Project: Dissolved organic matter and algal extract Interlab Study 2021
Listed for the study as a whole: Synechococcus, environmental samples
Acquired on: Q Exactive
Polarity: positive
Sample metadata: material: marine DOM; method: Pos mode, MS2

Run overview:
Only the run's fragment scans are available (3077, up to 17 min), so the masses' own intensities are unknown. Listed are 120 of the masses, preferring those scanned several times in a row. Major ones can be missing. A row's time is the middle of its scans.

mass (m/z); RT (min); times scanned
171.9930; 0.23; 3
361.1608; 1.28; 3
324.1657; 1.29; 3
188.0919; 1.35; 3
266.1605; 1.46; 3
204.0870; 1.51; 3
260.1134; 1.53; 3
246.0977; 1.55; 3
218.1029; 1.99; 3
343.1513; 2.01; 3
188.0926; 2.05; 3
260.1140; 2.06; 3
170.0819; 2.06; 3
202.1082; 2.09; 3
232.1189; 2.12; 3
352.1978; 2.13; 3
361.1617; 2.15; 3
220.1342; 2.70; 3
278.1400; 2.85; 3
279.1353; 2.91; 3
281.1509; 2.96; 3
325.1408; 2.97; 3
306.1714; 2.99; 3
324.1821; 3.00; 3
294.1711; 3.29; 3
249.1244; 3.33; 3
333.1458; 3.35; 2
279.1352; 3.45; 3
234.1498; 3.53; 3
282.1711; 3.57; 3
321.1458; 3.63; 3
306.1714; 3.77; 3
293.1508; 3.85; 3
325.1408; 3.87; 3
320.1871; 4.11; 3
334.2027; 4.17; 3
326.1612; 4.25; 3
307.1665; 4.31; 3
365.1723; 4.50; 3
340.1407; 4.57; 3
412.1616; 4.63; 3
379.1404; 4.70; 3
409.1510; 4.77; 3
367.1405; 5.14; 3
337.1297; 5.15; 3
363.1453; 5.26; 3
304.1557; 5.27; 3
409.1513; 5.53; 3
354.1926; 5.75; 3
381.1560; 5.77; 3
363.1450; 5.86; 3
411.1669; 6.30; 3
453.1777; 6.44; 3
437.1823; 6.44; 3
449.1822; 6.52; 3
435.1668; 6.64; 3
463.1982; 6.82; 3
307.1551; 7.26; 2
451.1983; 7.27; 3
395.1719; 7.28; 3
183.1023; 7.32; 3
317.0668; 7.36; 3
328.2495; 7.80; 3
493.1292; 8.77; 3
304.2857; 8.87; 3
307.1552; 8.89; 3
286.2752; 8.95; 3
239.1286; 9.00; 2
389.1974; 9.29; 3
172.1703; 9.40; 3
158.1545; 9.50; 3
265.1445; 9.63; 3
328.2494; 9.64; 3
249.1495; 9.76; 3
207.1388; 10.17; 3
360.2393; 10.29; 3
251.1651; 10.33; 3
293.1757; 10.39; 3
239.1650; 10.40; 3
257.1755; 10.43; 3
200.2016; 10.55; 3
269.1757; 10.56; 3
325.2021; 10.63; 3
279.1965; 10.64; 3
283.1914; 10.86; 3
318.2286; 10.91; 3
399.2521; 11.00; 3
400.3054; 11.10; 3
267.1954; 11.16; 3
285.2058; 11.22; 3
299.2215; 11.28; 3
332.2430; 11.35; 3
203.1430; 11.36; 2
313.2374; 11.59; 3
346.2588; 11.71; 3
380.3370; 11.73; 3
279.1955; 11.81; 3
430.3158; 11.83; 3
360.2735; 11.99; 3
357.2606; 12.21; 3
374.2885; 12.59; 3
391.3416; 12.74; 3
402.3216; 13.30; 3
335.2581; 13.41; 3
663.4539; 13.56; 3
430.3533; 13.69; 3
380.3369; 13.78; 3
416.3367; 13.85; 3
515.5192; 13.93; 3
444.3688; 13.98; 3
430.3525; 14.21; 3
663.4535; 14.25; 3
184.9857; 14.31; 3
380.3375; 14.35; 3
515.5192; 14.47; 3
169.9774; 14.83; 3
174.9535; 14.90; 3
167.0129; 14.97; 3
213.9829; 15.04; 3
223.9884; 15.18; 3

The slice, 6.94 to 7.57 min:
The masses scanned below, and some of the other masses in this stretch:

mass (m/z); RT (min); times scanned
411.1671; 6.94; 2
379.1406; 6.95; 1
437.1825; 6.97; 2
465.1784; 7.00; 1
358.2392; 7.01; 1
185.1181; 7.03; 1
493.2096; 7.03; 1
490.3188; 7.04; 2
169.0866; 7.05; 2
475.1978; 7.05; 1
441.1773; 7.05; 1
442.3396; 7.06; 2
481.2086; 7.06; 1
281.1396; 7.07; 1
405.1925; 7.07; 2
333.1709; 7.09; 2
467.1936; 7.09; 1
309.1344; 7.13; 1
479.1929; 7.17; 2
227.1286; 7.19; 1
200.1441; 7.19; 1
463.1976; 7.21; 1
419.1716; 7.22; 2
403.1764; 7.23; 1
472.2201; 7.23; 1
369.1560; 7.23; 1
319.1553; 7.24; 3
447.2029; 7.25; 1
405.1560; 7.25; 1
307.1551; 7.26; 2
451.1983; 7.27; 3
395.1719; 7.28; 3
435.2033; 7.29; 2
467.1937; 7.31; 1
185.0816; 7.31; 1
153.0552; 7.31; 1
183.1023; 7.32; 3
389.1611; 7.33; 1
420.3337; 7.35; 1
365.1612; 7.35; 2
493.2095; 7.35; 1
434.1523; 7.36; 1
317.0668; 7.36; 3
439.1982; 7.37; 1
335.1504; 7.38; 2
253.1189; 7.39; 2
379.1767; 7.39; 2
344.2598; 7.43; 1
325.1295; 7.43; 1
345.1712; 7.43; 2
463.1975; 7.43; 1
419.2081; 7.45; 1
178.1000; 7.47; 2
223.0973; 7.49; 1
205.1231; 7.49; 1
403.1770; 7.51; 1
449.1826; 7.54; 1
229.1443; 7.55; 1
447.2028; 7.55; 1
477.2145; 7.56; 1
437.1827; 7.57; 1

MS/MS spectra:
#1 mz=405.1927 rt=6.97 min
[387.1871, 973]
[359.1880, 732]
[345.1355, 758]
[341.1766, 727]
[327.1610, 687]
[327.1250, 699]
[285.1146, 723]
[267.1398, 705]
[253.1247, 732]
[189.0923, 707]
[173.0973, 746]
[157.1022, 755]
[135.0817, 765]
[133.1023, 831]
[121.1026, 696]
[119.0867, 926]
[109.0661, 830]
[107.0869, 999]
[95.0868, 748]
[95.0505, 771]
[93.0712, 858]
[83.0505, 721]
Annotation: C22H29O7+; most likely C22H28O7 as [M+H]+. No structure assigned.

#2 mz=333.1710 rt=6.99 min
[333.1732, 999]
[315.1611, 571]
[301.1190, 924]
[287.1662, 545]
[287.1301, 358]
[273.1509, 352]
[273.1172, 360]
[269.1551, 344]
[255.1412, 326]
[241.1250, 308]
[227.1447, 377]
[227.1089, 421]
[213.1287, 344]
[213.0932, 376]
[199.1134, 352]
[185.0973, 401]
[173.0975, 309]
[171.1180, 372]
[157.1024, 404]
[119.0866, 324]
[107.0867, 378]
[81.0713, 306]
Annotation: The ion is C19H25O5+.

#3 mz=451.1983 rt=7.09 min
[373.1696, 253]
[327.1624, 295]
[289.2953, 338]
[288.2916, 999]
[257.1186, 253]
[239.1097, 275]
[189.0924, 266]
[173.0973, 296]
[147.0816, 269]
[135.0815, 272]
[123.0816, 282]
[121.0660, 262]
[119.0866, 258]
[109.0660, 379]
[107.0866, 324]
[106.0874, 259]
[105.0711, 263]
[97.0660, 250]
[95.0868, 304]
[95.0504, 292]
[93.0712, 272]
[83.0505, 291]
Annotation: C23H31O9+; most likely C23H30O9 as [M+H]+. No structure assigned.

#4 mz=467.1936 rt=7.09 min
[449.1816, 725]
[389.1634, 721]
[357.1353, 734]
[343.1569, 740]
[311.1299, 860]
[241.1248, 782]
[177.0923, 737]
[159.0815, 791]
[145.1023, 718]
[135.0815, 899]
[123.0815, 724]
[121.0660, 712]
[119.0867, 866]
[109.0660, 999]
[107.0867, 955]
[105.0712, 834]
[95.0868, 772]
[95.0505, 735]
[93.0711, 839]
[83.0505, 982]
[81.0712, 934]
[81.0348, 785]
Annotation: C23H31O10+; most likely C23H30O10 as [M+H]+. No structure assigned.

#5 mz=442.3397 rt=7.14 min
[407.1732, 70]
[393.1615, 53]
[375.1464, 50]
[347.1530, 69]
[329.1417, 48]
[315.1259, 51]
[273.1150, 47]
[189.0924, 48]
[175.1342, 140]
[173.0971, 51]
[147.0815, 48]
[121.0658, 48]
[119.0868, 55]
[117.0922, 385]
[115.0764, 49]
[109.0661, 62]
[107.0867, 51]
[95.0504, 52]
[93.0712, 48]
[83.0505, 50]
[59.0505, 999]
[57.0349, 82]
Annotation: [M+NH4]+ of C21H44O8; best candidate, uncertain: PPG (7), CC(O)COC(C)COC(C)COC(C)COC(C)COC(C)COC(C)CO.
Structure candidates for C21H44O8 [M+NH4]+, most likely first: PPG (7), CC(O)COC(C)COC(C)COC(C)COC(C)COC(C)COC(C)CO: 0.65; CC(O)COCC(C)OCC(C)OCC(C)OCC(C)OCC(C)OCC(C)O: 0.05; something else: 0.30

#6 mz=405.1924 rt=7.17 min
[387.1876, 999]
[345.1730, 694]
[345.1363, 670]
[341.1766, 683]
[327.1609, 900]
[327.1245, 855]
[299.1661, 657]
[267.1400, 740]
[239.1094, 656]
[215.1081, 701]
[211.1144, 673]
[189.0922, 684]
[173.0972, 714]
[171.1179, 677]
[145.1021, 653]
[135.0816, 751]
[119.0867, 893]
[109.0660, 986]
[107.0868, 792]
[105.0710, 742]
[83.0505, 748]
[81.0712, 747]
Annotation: Peaks explained: 327.1609 C20H23O4+, 327.1245 C19H19O5+, 119.0867 C9H11+, 109.0660 C7H9O+, 107.0868 C8H11+, 83.0505 C5H7O+. C22H29O7+; most likely C22H28O7 as [M+H]+. No structure assigned.

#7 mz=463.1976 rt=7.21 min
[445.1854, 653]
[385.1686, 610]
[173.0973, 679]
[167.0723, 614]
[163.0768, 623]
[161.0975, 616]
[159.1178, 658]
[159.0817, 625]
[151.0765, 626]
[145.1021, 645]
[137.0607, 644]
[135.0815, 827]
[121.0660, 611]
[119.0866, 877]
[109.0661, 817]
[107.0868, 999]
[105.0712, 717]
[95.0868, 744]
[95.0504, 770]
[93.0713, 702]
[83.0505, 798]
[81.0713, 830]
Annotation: C24H31O9+; most likely C24H30O9 as [M+H]+. No structure assigned.

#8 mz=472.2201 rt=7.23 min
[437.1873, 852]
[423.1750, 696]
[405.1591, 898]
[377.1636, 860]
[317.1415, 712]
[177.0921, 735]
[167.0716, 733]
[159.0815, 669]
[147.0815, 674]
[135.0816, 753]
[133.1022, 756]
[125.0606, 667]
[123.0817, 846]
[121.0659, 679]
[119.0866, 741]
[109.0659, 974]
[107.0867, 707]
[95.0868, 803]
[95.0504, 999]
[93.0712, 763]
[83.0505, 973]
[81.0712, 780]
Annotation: Best ion formula, uncertain: C22H34NO10+.

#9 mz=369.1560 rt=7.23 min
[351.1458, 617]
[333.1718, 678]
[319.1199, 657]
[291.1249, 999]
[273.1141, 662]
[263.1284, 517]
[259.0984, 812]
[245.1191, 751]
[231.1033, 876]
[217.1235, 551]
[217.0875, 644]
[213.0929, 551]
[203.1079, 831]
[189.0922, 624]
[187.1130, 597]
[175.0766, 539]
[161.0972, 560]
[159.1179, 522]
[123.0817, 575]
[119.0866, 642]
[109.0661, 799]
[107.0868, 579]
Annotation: Assigned ions: 291.1249 C16H19O5+, 231.1033 C14H15O3+. C18H25O8+; most likely C18H24O8 as [M+H]+. No structure assigned.

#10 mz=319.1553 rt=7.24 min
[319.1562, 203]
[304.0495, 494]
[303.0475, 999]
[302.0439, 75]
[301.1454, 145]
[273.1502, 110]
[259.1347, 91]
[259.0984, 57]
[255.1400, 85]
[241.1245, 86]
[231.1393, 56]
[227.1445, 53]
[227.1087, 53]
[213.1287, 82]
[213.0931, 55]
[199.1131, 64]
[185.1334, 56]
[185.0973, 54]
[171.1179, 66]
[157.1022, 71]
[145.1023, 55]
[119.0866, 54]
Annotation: C18H23O5+; most likely C18H22O5 as [M+H]+. No structure assigned.

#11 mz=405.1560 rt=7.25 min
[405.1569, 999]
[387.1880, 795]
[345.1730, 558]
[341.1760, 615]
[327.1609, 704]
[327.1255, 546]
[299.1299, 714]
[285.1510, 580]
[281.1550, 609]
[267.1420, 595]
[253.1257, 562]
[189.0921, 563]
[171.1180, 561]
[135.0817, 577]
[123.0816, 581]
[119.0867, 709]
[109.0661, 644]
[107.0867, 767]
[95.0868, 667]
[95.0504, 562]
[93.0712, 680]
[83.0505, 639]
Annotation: Best ion formula, uncertain: C21H25O8+.

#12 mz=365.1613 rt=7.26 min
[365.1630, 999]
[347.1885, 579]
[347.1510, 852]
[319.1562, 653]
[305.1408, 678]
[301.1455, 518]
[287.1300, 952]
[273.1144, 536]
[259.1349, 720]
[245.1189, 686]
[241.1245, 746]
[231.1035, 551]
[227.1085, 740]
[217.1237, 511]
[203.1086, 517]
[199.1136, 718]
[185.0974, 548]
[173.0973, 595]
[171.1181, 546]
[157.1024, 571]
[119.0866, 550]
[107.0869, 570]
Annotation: C19H25O7+; most likely C19H24O7 as [M+H]+. No structure assigned.

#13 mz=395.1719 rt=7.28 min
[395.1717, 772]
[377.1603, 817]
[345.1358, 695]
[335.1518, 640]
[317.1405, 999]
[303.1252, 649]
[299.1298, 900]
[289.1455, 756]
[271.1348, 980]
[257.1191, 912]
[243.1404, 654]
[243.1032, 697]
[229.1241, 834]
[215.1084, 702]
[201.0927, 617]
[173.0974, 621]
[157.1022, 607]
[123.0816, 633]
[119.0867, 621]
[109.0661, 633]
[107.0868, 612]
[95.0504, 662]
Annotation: C20H27O8+; most likely C20H26O8 as [M+H]+. No structure assigned.

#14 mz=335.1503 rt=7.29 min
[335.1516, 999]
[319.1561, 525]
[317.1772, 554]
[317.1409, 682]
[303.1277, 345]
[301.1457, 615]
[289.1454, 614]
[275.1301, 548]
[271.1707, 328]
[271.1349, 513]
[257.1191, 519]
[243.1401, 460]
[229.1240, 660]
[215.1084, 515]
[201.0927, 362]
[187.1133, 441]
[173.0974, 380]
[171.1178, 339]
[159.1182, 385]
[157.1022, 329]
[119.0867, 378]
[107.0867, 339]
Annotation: The ion is C18H23O6+.

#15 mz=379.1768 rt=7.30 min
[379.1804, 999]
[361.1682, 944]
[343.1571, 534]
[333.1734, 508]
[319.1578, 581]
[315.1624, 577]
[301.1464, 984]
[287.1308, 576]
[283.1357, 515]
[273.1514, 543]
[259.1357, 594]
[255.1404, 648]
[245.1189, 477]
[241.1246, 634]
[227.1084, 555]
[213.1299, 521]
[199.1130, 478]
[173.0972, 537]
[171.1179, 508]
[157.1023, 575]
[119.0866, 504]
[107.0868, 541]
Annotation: Fragment formulas: 361.1682 C20H25O6+, 301.1464 C18H21O4+. C20H27O7+; most likely C20H26O7 as [M+H]+. No structure assigned.

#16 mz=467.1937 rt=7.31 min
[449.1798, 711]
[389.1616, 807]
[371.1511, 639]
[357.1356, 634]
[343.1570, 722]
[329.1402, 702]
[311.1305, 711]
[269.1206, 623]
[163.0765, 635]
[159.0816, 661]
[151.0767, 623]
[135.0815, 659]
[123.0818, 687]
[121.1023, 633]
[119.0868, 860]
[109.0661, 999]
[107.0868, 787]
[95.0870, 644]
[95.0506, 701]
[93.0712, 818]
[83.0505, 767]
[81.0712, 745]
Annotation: Fragments: 389.1616 C21H25O7+, 119.0868 C9H11+, 109.0661 C7H9O+, 93.0712 C7H9+. C23H31O10+; most likely C23H30O10 as [M+H]+. No structure assigned.

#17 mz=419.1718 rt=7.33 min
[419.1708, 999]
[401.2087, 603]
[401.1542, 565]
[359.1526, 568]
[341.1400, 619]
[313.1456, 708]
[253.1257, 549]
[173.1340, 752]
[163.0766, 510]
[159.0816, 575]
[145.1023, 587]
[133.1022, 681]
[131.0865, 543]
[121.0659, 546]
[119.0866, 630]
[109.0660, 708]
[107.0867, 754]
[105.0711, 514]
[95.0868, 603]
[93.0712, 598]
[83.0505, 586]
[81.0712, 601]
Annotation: The ion is C22H27O8+.

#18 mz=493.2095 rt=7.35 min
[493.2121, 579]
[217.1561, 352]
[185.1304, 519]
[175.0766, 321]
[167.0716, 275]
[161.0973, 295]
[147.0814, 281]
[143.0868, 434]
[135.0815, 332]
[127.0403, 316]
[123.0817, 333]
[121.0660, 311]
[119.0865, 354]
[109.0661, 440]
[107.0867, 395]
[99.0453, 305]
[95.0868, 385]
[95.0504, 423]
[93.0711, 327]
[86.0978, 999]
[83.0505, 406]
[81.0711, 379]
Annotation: Candidate ion formulas, none certain: C26H29N4O6+ 0.25. By mass alone: 143.0868 C11H11+, 109.0661 C7H9O+, 95.0504 C6H7O+, 86.0978 C5H12N+, 83.0505 C5H7O+. Often a marker: 86.0978 (leucine or isoleucine immonium); isomers are possible.

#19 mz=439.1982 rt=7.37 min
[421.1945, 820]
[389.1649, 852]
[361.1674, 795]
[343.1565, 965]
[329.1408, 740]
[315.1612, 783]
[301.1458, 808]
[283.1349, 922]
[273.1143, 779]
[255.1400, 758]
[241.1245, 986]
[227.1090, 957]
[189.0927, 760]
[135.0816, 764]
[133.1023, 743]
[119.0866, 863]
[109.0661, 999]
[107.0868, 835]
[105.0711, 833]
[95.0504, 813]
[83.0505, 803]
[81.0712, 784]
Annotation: The ion is C22H31O9+. This scan alone may not settle the call.

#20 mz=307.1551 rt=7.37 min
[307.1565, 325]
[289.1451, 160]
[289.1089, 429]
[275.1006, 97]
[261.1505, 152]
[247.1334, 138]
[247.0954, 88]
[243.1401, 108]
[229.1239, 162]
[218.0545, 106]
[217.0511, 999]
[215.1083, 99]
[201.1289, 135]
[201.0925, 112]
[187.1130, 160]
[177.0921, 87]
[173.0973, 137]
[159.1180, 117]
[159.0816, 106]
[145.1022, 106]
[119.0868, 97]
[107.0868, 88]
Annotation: Fragments: 289.1451 C17H21O4+, 261.1505 C16H21O3+, 229.1239 C15H17O2+, 201.1289 C14H17O+, 187.1130 C13H15O+, 173.0973 C12H13O+. C17H23O5+; most likely C17H22O5 as [M+H]+. No structure assigned.

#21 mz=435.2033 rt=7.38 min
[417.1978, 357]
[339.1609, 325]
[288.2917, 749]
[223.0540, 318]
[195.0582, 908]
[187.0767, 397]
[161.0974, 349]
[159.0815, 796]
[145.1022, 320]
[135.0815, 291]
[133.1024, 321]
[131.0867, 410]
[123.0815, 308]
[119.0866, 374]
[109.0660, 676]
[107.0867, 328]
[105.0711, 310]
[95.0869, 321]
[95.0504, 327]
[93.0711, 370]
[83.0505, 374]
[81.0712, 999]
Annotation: Fragment formulas: 187.0767 C12H11O2+, 159.0815 C11H11O+, 131.0867 C10H11+, 109.0660 C7H9O+, 83.0505 C5H7O+, 81.0712 C6H9+. C23H31O8+; most likely C23H30O8 as [M+H]+. No structure assigned.

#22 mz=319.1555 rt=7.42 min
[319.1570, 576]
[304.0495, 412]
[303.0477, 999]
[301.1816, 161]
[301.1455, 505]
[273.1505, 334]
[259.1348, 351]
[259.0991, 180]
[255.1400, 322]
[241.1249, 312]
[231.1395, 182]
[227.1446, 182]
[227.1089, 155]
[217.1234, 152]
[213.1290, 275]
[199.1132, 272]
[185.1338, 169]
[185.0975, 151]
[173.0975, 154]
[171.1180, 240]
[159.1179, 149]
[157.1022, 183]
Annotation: C18H23O5+; most likely C18H22O5 as [M+H]+. No structure assigned.

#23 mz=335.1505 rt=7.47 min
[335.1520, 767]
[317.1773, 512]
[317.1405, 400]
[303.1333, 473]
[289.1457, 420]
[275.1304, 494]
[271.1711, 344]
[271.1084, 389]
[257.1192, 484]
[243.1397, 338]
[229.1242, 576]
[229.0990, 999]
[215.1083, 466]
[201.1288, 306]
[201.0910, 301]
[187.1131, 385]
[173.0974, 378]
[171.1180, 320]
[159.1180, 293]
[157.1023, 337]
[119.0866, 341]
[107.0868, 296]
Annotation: Fragments: 275.1304 C16H19O4+, 257.1192 C16H17O3+, 229.1242 C15H17O2+. The ion is C18H23O6+.

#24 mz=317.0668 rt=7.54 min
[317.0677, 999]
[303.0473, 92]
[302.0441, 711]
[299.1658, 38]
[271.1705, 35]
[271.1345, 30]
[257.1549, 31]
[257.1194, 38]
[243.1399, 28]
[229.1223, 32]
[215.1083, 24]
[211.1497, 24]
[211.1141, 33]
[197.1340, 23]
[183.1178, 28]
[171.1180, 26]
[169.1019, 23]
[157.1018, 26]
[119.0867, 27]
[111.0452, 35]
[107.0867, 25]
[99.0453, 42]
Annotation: The ion is C16H13O7+. Likely class: Flavonoids. This scan alone may not settle the call.

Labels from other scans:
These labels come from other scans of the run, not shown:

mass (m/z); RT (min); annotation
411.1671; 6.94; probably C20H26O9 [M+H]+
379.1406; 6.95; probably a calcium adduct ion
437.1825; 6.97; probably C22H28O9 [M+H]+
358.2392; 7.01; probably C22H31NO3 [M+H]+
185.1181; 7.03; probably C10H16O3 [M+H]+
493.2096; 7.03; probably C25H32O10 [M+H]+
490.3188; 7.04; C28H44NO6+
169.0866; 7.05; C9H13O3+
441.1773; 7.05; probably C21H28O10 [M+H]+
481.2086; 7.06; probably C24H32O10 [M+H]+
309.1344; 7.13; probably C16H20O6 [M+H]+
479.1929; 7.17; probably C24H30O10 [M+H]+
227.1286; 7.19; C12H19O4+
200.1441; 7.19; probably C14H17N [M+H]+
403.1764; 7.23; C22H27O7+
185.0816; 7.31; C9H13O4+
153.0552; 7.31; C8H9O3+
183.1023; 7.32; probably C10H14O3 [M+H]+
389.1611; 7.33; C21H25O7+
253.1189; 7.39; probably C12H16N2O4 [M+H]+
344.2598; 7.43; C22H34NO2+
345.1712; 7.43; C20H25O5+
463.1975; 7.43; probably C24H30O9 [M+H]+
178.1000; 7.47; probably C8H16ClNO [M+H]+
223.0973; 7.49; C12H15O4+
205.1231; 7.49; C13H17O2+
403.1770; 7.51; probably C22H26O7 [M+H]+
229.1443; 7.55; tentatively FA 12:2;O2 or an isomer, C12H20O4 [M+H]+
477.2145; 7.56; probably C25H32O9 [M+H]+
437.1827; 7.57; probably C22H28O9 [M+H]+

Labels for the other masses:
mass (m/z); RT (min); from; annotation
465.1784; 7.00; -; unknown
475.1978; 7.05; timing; probably [M+H-H2O]+ of the molecule that gives 493.2096 (C25H32O10)
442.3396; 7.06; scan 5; tentatively PPG (7), C21H44O8 [M+NH4]+, usually a lab contaminant
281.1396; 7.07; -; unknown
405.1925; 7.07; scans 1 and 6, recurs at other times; probably C22H28O7 [M+H]+ (perhaps background, or a peak's tail)
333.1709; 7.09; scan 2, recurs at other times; C19H25O5+ (perhaps background, or a peak's tail)
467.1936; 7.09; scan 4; probably C23H30O10 [M+H]+
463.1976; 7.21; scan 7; probably C24H30O9 [M+H]+
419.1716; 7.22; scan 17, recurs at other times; C22H27O8+ (perhaps background, or a peak's tail)
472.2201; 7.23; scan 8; tentatively C22H34NO10+
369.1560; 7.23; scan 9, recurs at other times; probably C18H24O8 [M+H]+ (perhaps background, or a peak's tail)
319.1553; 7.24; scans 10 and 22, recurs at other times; probably C18H22O5 [M+H]+ (perhaps background, or a peak's tail)
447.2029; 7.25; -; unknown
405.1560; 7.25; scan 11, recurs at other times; tentatively C21H25O8+ (perhaps background, or a peak's tail)
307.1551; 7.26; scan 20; probably C17H22O5 [M+H]+
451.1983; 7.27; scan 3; probably C23H30O9 [M+H]+
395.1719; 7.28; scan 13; probably C20H26O8 [M+H]+
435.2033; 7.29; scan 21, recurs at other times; probably C23H30O8 [M+H]+ (perhaps background, or a peak's tail)
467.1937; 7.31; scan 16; probably C23H30O10 [M+H]+
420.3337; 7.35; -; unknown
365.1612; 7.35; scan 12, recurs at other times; probably C19H24O7 [M+H]+ (perhaps background, or a peak's tail)
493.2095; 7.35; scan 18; unknown
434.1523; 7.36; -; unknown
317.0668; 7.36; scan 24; probably C16H13O7+
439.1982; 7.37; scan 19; probably C22H31O9+
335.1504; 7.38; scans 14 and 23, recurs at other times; C18H23O6+ (perhaps background, or a peak's tail)
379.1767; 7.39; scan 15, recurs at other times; probably C20H26O7 [M+H]+ (perhaps background, or a peak's tail)
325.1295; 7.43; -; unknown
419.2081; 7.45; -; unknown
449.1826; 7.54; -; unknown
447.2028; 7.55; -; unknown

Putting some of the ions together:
- At 7.03 min, 2 masses probably come from one molecule, C25H32O10: 493.2096 [M+H]+ and 475.1978 [M+H-H2O]+.